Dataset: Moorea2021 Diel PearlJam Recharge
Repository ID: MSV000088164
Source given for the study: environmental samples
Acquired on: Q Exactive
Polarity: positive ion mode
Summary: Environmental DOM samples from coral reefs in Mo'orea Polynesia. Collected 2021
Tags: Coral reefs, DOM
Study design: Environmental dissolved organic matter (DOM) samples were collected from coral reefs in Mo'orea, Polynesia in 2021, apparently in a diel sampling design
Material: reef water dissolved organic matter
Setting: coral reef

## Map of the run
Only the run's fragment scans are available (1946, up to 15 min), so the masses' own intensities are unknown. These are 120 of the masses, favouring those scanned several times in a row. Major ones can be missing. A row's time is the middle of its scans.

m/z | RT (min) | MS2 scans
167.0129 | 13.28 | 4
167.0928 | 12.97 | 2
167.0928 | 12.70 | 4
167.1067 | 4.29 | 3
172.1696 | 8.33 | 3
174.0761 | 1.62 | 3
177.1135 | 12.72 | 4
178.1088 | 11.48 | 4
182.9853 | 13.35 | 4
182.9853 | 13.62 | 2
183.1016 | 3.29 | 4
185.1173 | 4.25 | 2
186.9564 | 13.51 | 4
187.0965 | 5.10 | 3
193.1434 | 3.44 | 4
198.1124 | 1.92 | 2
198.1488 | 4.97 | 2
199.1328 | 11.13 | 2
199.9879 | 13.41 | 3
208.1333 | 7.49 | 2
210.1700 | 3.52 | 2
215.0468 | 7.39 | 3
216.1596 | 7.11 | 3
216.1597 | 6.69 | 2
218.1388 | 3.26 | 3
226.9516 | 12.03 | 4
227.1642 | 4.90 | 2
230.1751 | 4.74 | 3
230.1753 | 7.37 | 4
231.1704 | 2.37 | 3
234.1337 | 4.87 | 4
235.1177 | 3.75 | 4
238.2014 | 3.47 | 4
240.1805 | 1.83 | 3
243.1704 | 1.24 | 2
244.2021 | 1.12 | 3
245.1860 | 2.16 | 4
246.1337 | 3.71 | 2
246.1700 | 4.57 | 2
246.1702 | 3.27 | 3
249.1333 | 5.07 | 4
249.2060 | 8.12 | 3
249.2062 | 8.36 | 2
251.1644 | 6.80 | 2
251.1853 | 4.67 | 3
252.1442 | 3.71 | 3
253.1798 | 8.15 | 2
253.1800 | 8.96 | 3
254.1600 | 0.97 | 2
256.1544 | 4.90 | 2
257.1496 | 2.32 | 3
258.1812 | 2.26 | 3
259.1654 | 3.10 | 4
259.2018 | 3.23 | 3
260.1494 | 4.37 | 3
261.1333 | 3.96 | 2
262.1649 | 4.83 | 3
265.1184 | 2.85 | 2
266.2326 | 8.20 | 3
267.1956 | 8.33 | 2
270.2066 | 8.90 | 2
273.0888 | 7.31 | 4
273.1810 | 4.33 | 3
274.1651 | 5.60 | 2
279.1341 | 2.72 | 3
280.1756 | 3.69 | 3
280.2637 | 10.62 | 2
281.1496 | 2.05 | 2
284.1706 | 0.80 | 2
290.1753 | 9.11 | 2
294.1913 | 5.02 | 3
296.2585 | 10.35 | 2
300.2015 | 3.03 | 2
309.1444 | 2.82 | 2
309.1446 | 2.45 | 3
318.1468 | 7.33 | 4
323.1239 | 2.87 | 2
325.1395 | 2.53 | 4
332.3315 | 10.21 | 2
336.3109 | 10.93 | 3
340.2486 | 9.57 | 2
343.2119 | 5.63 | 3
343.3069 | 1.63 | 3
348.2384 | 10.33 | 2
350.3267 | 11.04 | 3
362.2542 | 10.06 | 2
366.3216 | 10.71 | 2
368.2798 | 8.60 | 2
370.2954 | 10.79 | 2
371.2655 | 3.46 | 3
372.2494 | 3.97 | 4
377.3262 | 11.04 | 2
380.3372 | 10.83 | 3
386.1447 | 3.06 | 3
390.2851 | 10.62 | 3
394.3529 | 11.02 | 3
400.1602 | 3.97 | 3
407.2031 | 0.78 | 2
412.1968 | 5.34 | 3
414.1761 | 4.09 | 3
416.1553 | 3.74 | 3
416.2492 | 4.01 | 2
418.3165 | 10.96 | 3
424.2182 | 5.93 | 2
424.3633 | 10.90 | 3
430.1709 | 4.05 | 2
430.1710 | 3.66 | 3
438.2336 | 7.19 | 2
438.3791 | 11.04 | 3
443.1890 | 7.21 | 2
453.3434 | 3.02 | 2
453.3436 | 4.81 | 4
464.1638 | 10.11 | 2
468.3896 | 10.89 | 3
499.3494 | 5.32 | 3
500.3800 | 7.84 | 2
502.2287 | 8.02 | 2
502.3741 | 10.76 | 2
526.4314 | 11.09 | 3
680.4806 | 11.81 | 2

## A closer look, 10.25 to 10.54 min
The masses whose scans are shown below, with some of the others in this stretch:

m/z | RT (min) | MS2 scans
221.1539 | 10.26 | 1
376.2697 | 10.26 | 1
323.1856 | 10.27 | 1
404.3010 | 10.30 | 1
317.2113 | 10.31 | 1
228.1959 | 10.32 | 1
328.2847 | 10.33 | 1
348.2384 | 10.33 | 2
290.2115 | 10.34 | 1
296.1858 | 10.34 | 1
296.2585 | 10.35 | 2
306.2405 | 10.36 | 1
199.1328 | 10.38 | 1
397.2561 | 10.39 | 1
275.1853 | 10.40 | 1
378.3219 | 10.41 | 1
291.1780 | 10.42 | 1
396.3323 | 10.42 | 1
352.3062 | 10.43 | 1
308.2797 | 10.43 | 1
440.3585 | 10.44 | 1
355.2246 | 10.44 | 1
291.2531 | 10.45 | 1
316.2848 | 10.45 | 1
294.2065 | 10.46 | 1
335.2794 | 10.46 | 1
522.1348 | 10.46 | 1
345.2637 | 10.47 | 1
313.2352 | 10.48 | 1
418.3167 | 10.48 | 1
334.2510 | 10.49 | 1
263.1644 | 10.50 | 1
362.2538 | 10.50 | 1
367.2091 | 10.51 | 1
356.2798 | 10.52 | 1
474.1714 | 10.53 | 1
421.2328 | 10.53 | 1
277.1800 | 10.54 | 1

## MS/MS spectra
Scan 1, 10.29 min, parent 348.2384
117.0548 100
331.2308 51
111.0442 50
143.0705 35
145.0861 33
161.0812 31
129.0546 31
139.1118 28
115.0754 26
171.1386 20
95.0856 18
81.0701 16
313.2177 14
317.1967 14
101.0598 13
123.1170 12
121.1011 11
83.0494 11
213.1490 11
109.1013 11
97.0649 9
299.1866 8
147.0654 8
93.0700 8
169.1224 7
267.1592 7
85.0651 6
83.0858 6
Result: Ion formula probably C17H34NO6+.
Assigned peaks: 81.0701: C6H9+ | 83.0494: C5H7O+ | 83.0858: C6H11+ | 85.0651: C5H9O+ | 93.0700: C7H9+ | 95.0856: C7H11+ | 97.0649: C6H9O+ | 101.0598: C5H9O2+ | 109.1013: C8H13+ | 111.0442: C6H7O2+ | 115.0754: C6H11O2+ | 117.0548: C5H9O3+ | 121.1011: C9H13+ | 123.1170: C9H15+ | 129.0546: C6H9O3+ | 139.1118: C9H15O+ | 143.0705: C7H11O3+ | 145.0861: C7H13O3+ | 147.0654: C6H11O4+ | 161.0812: C7H13O4+ | 169.1224: C10H17O2+ | 171.1386: C10H19O2+ | 213.1490: C12H21O3+ | 267.1592: C15H23O4+ | 317.1967: C16H29O6+ (CH5N lost)

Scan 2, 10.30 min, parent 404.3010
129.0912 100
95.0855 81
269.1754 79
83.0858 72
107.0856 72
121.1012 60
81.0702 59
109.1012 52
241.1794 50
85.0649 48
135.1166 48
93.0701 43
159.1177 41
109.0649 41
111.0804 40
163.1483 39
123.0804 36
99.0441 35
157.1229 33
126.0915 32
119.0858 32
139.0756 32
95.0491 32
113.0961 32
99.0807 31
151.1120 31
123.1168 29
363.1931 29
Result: Ion formula probably C21H42NO6+.
Assigned peaks: 81.0702: C6H9+ | 83.0858: C6H11+ | 85.0649: C5H9O+ | 93.0701: C7H9+ | 95.0491: C6H7O+ | 95.0855: C7H11+ | 99.0441: C5H7O2+ | 99.0807: C6H11O+ | 107.0856: C8H11+ | 109.0649: C7H9O+ | 109.1012: C8H13+ | 111.0804: C7H11O+ | 113.0961: C7H13O+ | 119.0858: C9H11+ | 121.1012: C9H13+ | 123.0804: C8H11O+ | 123.1168: C9H15+ | 129.0912: C7H13O2+ | 135.1166: C10H15+ | 139.0756: C8H11O2+ | 151.1120: C10H15O+ | 157.1229: C9H17O2+ | 159.1177: C12H15+ | 163.1483: C12H19+ | 241.1794: C14H25O3+

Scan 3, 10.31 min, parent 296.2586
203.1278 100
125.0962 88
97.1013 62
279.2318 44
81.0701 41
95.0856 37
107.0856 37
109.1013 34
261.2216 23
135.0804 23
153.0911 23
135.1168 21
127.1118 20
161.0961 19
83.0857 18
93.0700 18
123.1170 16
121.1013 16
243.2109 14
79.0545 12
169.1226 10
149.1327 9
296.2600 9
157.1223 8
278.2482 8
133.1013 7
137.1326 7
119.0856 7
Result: Ion formula C18H34NO2+; adduct and structure open.
Assigned peaks: 79.0545: C6H7+ | 81.0701: C6H9+ | 83.0857: C6H11+ | 93.0700: C7H9+ | 95.0856: C7H11+ | 97.1013: C7H13+ | 107.0856: C8H11+ | 109.1013: C8H13+ | 119.0856: C9H11+ | 121.1013: C9H13+ | 123.1170: C9H15+ | 125.0962: C8H13O+ | 127.1118: C8H15O+ | 133.1013: C10H13+ | 135.0804: C9H11O+ | 135.1168: C10H15+ | 137.1326: C10H17+ | 149.1327: C11H17+ | 153.0911: C9H13O2+ | 157.1223: C9H17O2+ | 161.0961: C11H13O+ | 169.1226: C10H17O2+ | 243.2109: C18H27+ (2 H2O + NH3 lost) | 261.2216: C18H29O+ (H2O + NH3 lost) | 278.2482: C18H32NO+ (H2O lost) | 279.2318: C18H31O2+ (NH3 lost) | 296.2600: precursor

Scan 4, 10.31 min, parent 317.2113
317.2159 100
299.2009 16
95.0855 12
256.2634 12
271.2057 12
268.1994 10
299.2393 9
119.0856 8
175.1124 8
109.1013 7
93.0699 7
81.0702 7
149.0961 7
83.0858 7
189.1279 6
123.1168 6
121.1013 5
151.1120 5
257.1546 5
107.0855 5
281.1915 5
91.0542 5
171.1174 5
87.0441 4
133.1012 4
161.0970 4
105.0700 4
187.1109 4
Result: Losses from the precursor: H2O to 299.2009, CH2O2 to 271.2057. Small ions: 171.1174 C13H15+, 151.1120 C10H15O+, 149.0961 C10H13O+, 133.1012 C10H13+, 123.1168 C9H15+, 121.1013 C9H13+, 119.0856 C9H11+, 109.1013 C8H13+, 107.0855 C8H11+, 105.0700 C8H9+, 95.0855 C7H11+, 93.0699 C7H9+, 91.0542 C7H7+, 87.0441 C4H7O2+, 83.0858 C6H11+, 81.0702 C6H9+. Commonly read as 91.0542 (benzyl or tropylium), though other structures fit.

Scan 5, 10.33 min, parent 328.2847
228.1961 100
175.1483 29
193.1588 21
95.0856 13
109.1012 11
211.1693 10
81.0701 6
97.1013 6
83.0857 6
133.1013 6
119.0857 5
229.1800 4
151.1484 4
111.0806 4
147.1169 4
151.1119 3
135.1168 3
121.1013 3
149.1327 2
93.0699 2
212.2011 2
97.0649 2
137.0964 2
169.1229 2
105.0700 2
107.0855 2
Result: Ion formula C19H38NO3+; adduct and structure open. A better scan would help confirm this.
Assigned peaks: 81.0701: C6H9+ | 83.0857: C6H11+ | 95.0856: C7H11+ | 97.1013: C7H13+ | 109.1012: C8H13+ | 119.0857: C9H11+ | 133.1013: C10H13+ | 151.1484: C11H19+ | 175.1483: C13H19+ | 211.1693: C13H23O2+ | 228.1961: C13H26NO2+ | 229.1800: C13H25O3+ (C6H13N lost)

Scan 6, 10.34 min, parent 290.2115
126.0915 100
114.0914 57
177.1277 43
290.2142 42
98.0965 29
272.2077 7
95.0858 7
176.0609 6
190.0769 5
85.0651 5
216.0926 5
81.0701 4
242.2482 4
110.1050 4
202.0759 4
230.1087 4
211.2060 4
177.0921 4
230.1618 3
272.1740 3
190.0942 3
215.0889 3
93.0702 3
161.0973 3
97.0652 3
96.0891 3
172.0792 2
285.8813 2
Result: Ion formula probably C18H28NO2+.
Assigned peaks: 81.0701: C6H9+ | 85.0651: C5H9O+ | 95.0858: C7H11+ | 98.0965: C6H12N+ | 114.0914: C6H12NO+ | 126.0915: C7H12NO+ | 177.1277: C12H17O+ | 290.2142: precursor

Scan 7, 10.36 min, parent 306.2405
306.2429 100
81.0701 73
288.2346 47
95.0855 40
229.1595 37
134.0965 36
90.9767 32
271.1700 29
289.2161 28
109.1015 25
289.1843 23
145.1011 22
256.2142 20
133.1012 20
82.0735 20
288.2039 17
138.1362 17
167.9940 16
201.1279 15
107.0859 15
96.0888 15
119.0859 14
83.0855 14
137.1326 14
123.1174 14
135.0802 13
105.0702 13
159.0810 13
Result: Ion formula C17H33NNaO2+; adduct and structure open. This ion alone may not settle the call.

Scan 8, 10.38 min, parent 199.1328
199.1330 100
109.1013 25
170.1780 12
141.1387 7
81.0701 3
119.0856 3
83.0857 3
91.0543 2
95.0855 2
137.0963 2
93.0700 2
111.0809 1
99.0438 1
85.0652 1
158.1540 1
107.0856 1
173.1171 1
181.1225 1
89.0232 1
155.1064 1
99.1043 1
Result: Ion formula probably C11H19O3+.
Assigned peaks: 81.0701: C6H9+ | 83.0857: C6H11+ | 85.0652: C5H9O+ | 91.0543: C7H7+ | 93.0700: C7H9+ | 95.0855: C7H11+ | 99.0438: C5H7O2+ | 107.0856: C8H11+ (C3H8O3 lost) | 109.1013: C8H13+ (C3H6O3 lost) | 111.0809: C7H11O+ (C4H8O2 lost) | 119.0856: C9H11+ | 137.0963: C9H13O+ (C2H6O2 lost) | 199.1330: precursor

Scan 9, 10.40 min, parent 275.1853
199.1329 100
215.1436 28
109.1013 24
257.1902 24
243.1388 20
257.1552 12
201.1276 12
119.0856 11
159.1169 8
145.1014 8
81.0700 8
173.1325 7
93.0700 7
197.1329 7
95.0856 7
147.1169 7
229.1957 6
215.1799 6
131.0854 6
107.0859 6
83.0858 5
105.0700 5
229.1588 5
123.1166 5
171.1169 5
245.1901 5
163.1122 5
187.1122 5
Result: Ion C14H27O5+, likely [M+H]+ of C14H26O5; structure open.
Assigned peaks: 81.0700: C6H9+ | 83.0858: C6H11+ | 93.0700: C7H9+ | 95.0856: C7H11+ | 105.0700: C8H9+ | 107.0859: C8H11+ | 109.1013: C8H13+ | 119.0856: C9H11+ | 123.1166: C9H15+ | 131.0854: C10H11+ | 145.1014: C11H13+ | 147.1169: C11H15+ | 159.1169: C12H15+ | 163.1122: C11H15O+ | 171.1169: C13H15+ | 173.1325: C13H17+ | 187.1122: C13H15O+ | 199.1329: C11H19O3+ (C3H8O2 lost)

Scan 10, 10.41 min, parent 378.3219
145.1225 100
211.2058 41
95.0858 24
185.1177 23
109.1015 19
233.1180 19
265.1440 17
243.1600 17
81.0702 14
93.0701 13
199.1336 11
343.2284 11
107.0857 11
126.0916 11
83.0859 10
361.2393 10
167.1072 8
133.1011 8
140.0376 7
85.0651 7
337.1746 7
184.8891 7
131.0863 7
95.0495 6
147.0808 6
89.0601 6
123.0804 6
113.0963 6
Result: Formula candidates: C20H44NO5+ 0.52. Under C20H44NO5+: assigned product ions: 199.1336 C11H19O3+, 185.1177 C10H17O3+, 167.1072 C10H15O2+, 147.0808 C10H11O+, 145.1225 C8H17O2+, 133.1011 C10H13+, 131.0863 C10H11+, 123.0804 C8H11O+, 113.0963 C7H13O+, 109.1015 C8H13+, 107.0857 C8H11+, 95.0858 C7H11+, 95.0495 C6H7O+, 93.0701 C7H9+, 85.0651 C5H9O+, 83.0859 C6H11+, 81.0702 C6H9+.

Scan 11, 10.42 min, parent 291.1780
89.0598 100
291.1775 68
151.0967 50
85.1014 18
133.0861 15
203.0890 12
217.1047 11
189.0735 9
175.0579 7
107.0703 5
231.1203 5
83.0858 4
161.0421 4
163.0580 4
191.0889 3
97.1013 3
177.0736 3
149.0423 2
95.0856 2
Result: Ion formula probably C18H27OS+. A better scan would help confirm this. Much of the strong signal is not assigned to this ion.

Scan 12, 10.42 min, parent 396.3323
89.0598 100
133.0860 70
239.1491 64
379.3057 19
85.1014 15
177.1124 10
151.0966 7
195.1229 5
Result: [M+NH4]+ of C20H42O6; a weak lead is 2-[2-[2-[2-(2-decoxyethoxy)ethoxy]ethoxy]ethoxy]ethanol, CCCCCCCCCCOCCOCCOCCOCCOCCO or something close to it. Class: Organooxygen compounds.
Assigned peaks: 85.1014: C6H13+ | 89.0598: C4H9O2+ | 133.0860: C6H13O3+ | 151.0966: C6H15O4+ | 177.1124: C8H17O4+ | 195.1229: C8H19O5+ | 239.1491: C10H23O6+ | 379.3057: C20H43O6+ (NH3 lost)

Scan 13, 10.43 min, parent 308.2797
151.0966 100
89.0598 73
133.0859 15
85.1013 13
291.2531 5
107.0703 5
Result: [M+NH4]+ of C16H34O4; a weak lead is 2-[2-(2-decoxyethoxy)ethoxy]ethanol, CCCCCCCCCCOCCOCCOCCO or something close to it. Class: Organooxygen compounds.
Assigned peaks: 85.1013: C6H13+ | 107.0703: C4H11O3+ | 151.0966: C6H15O4+ | 291.2531: C16H35O4+ (NH3 lost)

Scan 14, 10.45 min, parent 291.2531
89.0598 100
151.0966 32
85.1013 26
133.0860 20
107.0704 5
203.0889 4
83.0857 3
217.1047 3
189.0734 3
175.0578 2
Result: Elutes with scan 13, and the two masses fit one molecule, C16H34O4, as [M+NH4]+ there and [M+H]+ here. [M+H]+ of C16H34O4; a weak lead is 2-[2-(2-decoxyethoxy)ethoxy]ethanol, CCCCCCCCCCOCCOCCOCCO or something close to it.
Assigned peaks: 85.1013: C6H13+ | 107.0704: C4H11O3+ | 151.0966: C6H15O4+

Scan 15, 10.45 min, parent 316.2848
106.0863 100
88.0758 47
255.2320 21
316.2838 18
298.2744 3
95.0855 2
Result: [M+H]+ of C18H37NO3; a weak lead is N,N-bis(2-hydroxyethyl)tetradecanamide, CCCCCCCCCCCCCC(=O)N(CCO)CCO or something close to it. Class: Fatty Acyls.
Assigned peaks: 88.0758: C4H10NO+ | 106.0863: C4H12NO2+ | 255.2320: C16H31O2+ (C2H7NO lost) | 316.2838: precursor

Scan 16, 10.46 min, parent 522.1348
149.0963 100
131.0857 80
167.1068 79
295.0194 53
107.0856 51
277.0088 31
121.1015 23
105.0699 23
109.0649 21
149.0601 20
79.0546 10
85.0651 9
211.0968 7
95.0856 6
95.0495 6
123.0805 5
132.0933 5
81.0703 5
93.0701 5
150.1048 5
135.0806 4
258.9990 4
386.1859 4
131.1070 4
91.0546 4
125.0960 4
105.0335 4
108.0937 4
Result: Small ions: 167.1068 C10H15O2+, 149.0963 C10H13O+, 131.0857 C10H11+, 123.0805 C8H11O+, 121.1015 C9H13+, 109.0649 C7H9O+, 107.0856 C8H11+, 105.0699 C8H9+, 95.0856 C7H11+, 95.0495 C6H7O+, 85.0651 C5H9O+, 81.0703 C6H9+, 79.0546 C6H7+.

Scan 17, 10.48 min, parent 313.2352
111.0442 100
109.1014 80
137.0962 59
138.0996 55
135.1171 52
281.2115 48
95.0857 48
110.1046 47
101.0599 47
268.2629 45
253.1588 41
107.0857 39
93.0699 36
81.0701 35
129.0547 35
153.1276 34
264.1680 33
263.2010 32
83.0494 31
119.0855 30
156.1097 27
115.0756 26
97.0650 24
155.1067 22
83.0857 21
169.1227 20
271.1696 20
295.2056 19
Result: Appears at about the same time as scan 13, and the two masses fit one molecule, C16H34O4, as [M+NH4]+ there and [M+Na]+ here. That would make the ion C16H34NaO4+.
Assigned peaks: 81.0701: C6H9+ | 83.0494: C5H7O+ | 83.0857: C6H11+ | 93.0699: C7H9+ | 95.0857: C7H11+ | 97.0650: C6H9O+ | 101.0599: C5H9O2+ | 107.0857: C8H11+ | 109.1014: C8H13+ | 115.0756: C6H11O2+ | 119.0855: C9H11+ | 135.1171: C10H15+ | 137.0962: C9H13O+ | 153.1276: C10H17O+ | 155.1067: C9H15O2+ | 169.1227: C10H17O2+

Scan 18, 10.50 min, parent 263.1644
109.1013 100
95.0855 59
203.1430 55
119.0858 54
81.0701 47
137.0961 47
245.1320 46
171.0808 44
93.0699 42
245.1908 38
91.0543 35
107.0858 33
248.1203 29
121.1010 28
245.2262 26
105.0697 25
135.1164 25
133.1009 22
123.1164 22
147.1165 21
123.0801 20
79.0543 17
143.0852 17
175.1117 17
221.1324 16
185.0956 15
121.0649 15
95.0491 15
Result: Ion C16H23O3+, likely [M+H]+ of C16H22O3; structure open.
Assigned peaks: 79.0543: C6H7+ | 81.0701: C6H9+ | 91.0543: C7H7+ | 93.0699: C7H9+ | 95.0491: C6H7O+ | 95.0855: C7H11+ | 105.0697: C8H9+ | 107.0858: C8H11+ | 109.1013: C8H13+ | 119.0858: C9H11+ | 121.0649: C8H9O+ | 121.1010: C9H13+ | 123.0801: C8H11O+ | 123.1164: C9H15+ | 133.1009: C10H13+ | 135.1164: C10H15+ | 137.0961: C9H13O+ | 143.0852: C11H11+ | 147.1165: C11H15+ | 175.1117: C12H15O+ (C4H8O2 lost) | 185.0956: C13H13O+ | 203.1430: C14H19O+ (C2H4O2 lost)

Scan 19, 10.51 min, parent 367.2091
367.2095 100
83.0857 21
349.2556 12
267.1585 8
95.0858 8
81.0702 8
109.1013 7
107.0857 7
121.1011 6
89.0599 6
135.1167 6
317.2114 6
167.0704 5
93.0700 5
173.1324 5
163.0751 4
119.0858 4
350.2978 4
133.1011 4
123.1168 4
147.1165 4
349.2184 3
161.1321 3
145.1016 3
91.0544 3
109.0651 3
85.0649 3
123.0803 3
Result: Ion C18H32NaO6+, likely [M+Na]+ of C18H32O6; structure open. Class: Fatty Acyls. This ion alone may not settle the call.
Assigned peaks: 81.0702: C6H9+ | 83.0857: C6H11+ | 85.0649: C5H9O+ | 89.0599: C4H9O2+ | 91.0544: C7H7+ | 93.0700: C7H9+ | 95.0858: C7H11+ | 107.0857: C8H11+ | 109.0651: C7H9O+ | 109.1013: C8H13+ | 119.0858: C9H11+ | 121.1011: C9H13+ | 123.0803: C8H11O+ | 123.1168: C9H15+ | 133.1011: C10H13+ | 135.1167: C10H15+ | 145.1016: C11H13+ | 147.1165: C11H15+ | 161.1321: C12H17+ | 163.0751: C10H11O2+ | 167.0704: C9H11O3+ | 173.1324: C13H17+ | 267.1585: C15H23O4+ | 367.2095: precursor

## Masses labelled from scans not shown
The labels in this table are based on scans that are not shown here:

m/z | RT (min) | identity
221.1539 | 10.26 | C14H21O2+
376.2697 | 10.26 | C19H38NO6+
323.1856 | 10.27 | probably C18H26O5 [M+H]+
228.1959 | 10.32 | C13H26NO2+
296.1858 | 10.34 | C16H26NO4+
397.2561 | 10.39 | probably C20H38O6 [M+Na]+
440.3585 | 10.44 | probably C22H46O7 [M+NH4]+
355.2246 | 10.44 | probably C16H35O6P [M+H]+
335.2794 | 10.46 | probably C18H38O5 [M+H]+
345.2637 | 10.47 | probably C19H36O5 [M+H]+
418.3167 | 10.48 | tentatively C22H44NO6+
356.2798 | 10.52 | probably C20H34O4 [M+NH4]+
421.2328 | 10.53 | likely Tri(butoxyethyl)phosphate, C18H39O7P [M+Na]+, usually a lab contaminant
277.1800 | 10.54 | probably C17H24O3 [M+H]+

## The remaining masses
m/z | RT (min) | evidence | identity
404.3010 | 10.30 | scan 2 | tentatively C21H42NO6+
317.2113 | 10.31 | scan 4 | unlabelled
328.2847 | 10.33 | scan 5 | probably C19H38NO3+
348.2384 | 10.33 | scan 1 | tentatively C17H34NO6+
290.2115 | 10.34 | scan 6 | tentatively C18H28NO2+
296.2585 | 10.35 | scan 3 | C18H34NO2+
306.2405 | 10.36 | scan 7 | probably C17H33NNaO2+
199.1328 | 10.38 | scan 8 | tentatively C11H19O3+
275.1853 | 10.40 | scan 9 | probably C14H26O5 [M+H]+
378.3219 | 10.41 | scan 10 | unlabelled
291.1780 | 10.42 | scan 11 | tentatively C18H27OS+ (the spectrum may be mixed)
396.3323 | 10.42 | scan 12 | tentatively 2-[2-[2-[2-(2-decoxyethoxy)ethoxy]ethoxy]ethoxy]ethanol or an isomer, C20H42O6 [M+NH4]+, usually a lab contaminant
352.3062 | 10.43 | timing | probably [M+NH4]+ of the molecule that gives 335.2794 (C18H38O5)
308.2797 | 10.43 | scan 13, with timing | probably [M+NH4]+ of the molecule that gives 291.2531 (tentatively 2-[2-(2-decoxyethoxy)ethoxy]ethanol or an isomer), usually a lab contaminant
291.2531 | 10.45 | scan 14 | tentatively 2-[2-(2-decoxyethoxy)ethoxy]ethanol or an isomer, C16H34O4 [M+H]+, usually a lab contaminant
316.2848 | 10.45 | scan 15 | tentatively N,N-bis(2-hydroxyethyl)tetradecanamide or an isomer, C18H37NO3 [M+H]+, usually a lab contaminant
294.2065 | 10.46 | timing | probably [M+NH4]+ of the molecule that gives 277.1800 (C17H24O3)
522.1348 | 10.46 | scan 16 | unlabelled
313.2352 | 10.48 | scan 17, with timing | probably [M+Na]+ of the molecule that gives 291.2531 (tentatively 2-[2-(2-decoxyethoxy)ethoxy]ethanol or an isomer), usually a lab contaminant
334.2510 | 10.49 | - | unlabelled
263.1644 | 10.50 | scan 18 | probably C16H22O3 [M+H]+
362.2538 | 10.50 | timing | probably [M+NH4]+ of the molecule that gives 367.2091 (C18H32O6)
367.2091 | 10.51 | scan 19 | probably C18H32O6 [M+Na]+
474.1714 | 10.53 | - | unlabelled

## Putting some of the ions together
- At 10.45 min, 3 masses probably come from one molecule, tentatively 2-[2-(2-decoxyethoxy)ethoxy]ethanol or an isomer (C16H34O4), usually a lab contaminant: 291.2531 [M+H]+, 313.2352 [M+Na]+ and 308.2797 [M+NH4]+.
- At 10.46 min, 2 masses probably come from one molecule, C18H38O5: 335.2794 [M+H]+ and 352.3062 [M+NH4]+.
- At 10.51 min, 2 masses probably come from one molecule, C18H32O6: 367.2091 [M+Na]+ and 362.2538 [M+NH4]+.
- At 10.54 min, 2 masses probably come from one molecule, C17H24O3: 277.1800 [M+H]+ and 294.2065 [M+NH4]+.